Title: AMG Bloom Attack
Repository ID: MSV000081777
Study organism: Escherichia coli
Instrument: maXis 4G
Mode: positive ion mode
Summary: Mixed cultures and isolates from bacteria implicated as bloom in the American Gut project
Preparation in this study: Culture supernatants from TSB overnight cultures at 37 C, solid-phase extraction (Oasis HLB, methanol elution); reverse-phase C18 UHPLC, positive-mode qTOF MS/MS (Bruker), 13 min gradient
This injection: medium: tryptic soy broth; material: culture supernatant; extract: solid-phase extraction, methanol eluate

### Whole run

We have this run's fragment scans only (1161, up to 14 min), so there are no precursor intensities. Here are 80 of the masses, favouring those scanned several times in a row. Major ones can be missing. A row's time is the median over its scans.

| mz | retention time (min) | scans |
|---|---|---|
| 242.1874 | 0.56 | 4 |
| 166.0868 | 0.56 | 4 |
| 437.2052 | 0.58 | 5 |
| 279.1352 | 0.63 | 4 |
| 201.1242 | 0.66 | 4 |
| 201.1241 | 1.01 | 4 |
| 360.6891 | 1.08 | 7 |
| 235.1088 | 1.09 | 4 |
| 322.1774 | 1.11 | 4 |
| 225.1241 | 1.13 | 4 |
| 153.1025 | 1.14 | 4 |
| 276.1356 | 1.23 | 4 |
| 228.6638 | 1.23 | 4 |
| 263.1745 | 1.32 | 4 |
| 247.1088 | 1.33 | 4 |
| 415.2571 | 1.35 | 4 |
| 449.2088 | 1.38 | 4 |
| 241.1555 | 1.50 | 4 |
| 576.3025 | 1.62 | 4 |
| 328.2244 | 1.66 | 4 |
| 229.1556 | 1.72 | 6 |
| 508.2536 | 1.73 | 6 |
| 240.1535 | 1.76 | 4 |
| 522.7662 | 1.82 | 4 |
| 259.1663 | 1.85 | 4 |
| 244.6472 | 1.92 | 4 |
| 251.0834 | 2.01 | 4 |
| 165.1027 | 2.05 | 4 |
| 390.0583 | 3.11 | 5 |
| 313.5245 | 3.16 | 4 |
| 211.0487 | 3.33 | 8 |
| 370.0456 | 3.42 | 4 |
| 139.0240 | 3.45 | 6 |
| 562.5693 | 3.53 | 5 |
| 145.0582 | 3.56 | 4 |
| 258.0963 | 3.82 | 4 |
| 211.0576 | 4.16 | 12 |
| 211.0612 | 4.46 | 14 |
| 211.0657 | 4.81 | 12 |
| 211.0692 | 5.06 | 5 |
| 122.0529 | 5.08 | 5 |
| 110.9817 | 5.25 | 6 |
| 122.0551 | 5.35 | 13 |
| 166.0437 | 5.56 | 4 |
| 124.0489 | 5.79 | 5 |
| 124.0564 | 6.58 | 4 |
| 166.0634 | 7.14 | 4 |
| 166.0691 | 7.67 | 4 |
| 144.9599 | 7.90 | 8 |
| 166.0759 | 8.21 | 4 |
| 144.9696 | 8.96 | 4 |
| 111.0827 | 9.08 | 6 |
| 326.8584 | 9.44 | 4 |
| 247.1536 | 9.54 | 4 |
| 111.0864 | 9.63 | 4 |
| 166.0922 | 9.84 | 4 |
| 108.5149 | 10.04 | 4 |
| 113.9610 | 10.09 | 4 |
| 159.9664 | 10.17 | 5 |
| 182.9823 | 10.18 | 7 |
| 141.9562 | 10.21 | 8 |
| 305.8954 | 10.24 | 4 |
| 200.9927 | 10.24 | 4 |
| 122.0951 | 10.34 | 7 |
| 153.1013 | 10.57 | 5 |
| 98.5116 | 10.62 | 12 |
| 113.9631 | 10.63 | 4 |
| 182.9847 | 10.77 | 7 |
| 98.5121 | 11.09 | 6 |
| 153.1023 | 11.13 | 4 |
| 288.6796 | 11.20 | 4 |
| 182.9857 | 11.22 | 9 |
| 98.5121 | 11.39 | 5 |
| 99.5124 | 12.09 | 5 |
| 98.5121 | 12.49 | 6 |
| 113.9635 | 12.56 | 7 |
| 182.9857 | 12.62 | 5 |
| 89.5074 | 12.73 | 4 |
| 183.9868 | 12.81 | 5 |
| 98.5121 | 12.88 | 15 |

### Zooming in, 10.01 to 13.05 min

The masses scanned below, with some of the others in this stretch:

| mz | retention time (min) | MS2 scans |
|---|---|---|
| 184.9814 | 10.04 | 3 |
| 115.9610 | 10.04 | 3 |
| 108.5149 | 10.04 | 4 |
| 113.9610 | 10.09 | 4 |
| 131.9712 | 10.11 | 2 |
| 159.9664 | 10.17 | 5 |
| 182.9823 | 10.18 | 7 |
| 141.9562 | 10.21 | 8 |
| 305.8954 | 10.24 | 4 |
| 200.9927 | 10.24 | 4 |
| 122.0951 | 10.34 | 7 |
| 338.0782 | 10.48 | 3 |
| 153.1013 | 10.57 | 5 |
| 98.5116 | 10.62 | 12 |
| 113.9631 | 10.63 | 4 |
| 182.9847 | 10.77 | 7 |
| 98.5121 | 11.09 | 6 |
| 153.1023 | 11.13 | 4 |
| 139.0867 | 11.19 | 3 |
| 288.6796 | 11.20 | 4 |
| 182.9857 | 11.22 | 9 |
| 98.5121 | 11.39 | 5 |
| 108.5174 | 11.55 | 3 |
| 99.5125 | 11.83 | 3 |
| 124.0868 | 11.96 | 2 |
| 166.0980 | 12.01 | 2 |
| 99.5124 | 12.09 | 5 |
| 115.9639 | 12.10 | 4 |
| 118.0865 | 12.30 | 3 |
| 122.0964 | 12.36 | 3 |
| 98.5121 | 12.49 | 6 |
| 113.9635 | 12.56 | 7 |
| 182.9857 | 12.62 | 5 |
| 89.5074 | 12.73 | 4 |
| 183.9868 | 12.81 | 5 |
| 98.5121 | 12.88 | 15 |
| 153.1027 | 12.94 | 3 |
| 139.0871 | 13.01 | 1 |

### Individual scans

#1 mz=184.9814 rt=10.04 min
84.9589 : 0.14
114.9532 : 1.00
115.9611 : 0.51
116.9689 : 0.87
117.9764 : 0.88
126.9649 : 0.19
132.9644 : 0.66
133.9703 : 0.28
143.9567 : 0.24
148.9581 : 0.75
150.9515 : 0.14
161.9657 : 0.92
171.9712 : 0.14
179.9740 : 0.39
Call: Likely inorganic or metal-containing ion.

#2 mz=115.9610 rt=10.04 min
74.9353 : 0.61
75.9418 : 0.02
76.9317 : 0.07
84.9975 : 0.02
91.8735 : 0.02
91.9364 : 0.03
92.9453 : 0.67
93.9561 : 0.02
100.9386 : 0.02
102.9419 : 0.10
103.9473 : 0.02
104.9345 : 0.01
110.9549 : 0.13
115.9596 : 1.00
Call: Likely inorganic or metal-containing ion.

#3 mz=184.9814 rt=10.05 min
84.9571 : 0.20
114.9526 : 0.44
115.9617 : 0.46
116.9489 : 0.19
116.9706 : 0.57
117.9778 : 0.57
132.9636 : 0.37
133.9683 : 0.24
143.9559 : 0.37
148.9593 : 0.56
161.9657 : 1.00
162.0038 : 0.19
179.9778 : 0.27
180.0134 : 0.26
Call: Likely inorganic or metal-containing ion. This scan alone may not settle the call.

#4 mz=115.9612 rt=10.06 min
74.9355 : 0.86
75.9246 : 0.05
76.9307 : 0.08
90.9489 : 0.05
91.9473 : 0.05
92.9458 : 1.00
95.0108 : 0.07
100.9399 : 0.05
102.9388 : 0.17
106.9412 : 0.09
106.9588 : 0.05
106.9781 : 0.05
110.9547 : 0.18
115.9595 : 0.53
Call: Likely inorganic or metal-containing ion.

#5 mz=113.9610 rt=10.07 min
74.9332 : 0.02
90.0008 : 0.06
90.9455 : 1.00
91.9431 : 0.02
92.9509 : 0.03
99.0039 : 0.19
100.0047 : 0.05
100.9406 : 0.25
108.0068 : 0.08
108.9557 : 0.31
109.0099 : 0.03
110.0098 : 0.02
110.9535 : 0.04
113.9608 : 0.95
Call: Likely inorganic or metal-containing ion.

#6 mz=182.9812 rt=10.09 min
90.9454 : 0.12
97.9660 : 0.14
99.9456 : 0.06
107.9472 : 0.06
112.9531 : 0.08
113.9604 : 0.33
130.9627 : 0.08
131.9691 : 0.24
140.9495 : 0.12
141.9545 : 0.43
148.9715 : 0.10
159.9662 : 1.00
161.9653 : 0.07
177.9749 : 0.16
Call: Likely inorganic or metal-containing ion.

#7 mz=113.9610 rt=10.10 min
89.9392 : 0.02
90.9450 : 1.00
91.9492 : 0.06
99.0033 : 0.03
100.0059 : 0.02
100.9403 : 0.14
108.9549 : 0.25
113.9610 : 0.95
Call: Likely inorganic or metal-containing ion.

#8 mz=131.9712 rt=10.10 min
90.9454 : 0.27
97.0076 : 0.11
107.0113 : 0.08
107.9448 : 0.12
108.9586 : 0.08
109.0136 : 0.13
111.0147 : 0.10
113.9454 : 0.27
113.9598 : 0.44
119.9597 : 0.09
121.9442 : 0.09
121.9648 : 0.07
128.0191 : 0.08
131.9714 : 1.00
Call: Likely inorganic or metal-containing ion. This scan alone may not settle the call.

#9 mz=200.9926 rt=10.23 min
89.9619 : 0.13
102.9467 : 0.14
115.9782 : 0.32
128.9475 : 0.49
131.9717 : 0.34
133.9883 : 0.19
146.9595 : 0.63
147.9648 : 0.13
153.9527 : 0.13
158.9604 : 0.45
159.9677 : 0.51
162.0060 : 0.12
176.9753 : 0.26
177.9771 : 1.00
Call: Likely inorganic or metal-containing ion.

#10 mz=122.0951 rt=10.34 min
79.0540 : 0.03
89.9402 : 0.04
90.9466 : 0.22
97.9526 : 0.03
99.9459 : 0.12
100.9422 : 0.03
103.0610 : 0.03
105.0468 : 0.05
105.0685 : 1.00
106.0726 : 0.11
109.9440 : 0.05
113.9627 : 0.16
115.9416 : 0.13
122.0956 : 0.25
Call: Composition C8H12N+; not identified further. Class: Benzene and substituted derivatives.
Annotated peaks: 105.0685 C8H9+ (NH3 lost) | 122.0956 C8H12N+ (precursor)

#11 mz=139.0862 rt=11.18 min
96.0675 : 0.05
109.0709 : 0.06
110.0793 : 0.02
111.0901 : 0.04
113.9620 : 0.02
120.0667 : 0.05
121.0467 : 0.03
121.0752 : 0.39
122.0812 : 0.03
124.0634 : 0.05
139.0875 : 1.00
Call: Ion formula probably C7H11N2O+.
Annotated peaks: 111.0901 C6H11N2+ (CO lost) | 121.0752 C7H9N2+ (H2O lost) | 139.0875 C7H11N2O+ (precursor)

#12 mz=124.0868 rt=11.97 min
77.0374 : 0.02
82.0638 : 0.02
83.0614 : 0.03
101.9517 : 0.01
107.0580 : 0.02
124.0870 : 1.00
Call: Composition C6H10N3+; not identified further.
Annotated peaks: 82.0638 C5H8N+ (CH2N2 lost) | 83.0614 C4H7N2+ (C2H3N lost) | 124.0870 C6H10N3+ (precursor)

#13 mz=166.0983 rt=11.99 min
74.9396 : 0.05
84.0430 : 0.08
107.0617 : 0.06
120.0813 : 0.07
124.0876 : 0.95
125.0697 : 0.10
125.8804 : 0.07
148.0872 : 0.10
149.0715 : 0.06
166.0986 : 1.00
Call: Likely formula C8H11N3O ([M+H]+, ion C8H12N3O+).
Annotated peaks: 84.0430 C4H6NO+ (C4H6N2 lost) | 107.0617 C6H7N2+ (C2H5NO lost) | 124.0876 C6H10N3+ (C2H2O lost) | 125.0697 C6H9N2O+ (C2H3N lost) | 148.0872 C8H10N3+ (H2O lost) | 149.0715 C8H9N2O+ (NH3 lost) | 166.0986 C8H12N3O+ (precursor)
Chance of each structure for C8H11N3O [M+H]+: CC(=O)Nc1ccc(C)c(N)n1 (in silico): 0.08 | N-(2,4-diaminophenyl)acetamide, CC(=O)Nc1ccc(N)cc1N: 0.08 | CC(=O)Nc1nc(N)ccc1C (in silico): 0.04 | CC(=O)Nc1cc(C)cc(N)n1 (in silico): 0.04 | none of these: 0.76

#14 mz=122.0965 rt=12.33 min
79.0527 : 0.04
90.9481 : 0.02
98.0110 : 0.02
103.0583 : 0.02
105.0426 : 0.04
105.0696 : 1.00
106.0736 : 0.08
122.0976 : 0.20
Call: Composition C8H12N+; not identified further. Class: Benzene and substituted derivatives.
Annotated peaks: 79.0527 C6H7+ (C2H5N lost) | 105.0696 C8H9+ (NH3 lost) | 122.0976 C8H12N+ (precursor)

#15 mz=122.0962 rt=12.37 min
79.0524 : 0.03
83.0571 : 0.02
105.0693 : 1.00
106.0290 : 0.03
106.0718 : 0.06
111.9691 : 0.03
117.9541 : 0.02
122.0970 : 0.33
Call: Composition C8H12N+; not identified further.
Annotated peaks: 105.0693 C8H9+ (NH3 lost) | 122.0970 C8H12N+ (precursor)

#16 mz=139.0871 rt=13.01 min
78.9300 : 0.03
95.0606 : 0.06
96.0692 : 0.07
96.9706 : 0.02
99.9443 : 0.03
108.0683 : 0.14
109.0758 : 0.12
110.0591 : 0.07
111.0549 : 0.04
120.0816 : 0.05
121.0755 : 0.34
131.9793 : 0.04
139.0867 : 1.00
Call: Likely formula C7H10N2O ([M+H]+, ion C7H11N2O+).
Annotated peaks: 95.0606 C5H7N2+ (C2H4O lost) | 109.0758 C6H9N2+ (CH2O lost) | 110.0591 C6H8NO+ (CH3N lost) | 111.0549 C5H7N2O+ (C2H4 lost) | 121.0755 C7H9N2+ (H2O lost) | 139.0867 C7H11N2O+ (precursor)
Chance of each structure for C7H10N2O [M+H]+: 2-(6-methylpyrazin-2-yl)ethanol, Cc1cncc(CCO)n1: 0.03 | (5-cyclopropyl-1H-imidazol-2-yl)methanol, OCc1ncc(C2CC2)[nH]1: 0.03 | 3-(1H-imidazol-2-yl)but-3-en-1-ol, C=C(CCO)c1ncc[nH]1: 0.03 | 2-(2-methylidene-1H-pyrazin-3-yl)ethanol, C=C1NC=CN=C1CCO: 0.03 | 3-(2-methyl-1H-imidazol-5-yl)prop-2-en-1-ol, Cc1ncc(C=CCO)[nH]1: 0.03 | none of these: 0.85

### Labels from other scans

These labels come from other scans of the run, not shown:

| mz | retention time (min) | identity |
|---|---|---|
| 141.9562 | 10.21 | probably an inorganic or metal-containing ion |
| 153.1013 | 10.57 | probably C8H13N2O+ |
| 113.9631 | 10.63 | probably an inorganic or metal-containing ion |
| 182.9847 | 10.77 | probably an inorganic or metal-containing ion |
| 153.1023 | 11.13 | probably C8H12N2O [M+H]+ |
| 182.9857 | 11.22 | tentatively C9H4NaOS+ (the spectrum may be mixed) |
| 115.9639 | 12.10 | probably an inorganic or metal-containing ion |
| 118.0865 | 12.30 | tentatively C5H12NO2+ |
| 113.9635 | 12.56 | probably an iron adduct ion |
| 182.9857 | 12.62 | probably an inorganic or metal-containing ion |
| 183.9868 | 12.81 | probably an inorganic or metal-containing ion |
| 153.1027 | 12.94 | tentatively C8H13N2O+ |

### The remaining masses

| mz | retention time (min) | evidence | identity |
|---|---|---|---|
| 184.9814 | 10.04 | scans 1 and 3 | probably an inorganic or metal-containing ion |
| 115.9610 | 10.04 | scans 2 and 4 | probably an inorganic or metal-containing ion |
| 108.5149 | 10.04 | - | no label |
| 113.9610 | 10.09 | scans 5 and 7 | probably an inorganic or metal-containing ion |
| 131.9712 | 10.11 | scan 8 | probably an inorganic or metal-containing ion |
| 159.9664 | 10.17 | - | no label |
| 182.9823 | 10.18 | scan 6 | probably an inorganic or metal-containing ion |
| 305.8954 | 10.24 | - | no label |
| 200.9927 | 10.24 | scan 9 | probably an inorganic or metal-containing ion |
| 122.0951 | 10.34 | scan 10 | C8H12N+ |
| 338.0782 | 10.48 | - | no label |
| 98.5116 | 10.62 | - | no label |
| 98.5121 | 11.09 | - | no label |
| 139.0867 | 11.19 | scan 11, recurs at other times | tentatively C7H11N2O+ (perhaps background, or a peak's tail) |
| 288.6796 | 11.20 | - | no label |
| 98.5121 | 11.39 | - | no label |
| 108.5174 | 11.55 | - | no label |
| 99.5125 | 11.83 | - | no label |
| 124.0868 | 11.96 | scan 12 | C6H10N3+ |
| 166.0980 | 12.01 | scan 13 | probably C8H11N3O [M+H]+ |
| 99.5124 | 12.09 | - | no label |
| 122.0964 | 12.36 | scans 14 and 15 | C8H12N+ |
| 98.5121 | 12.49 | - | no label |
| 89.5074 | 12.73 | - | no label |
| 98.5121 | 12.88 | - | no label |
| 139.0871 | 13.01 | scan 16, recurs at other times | probably C7H10N2O [M+H]+ (perhaps background, or a peak's tail) |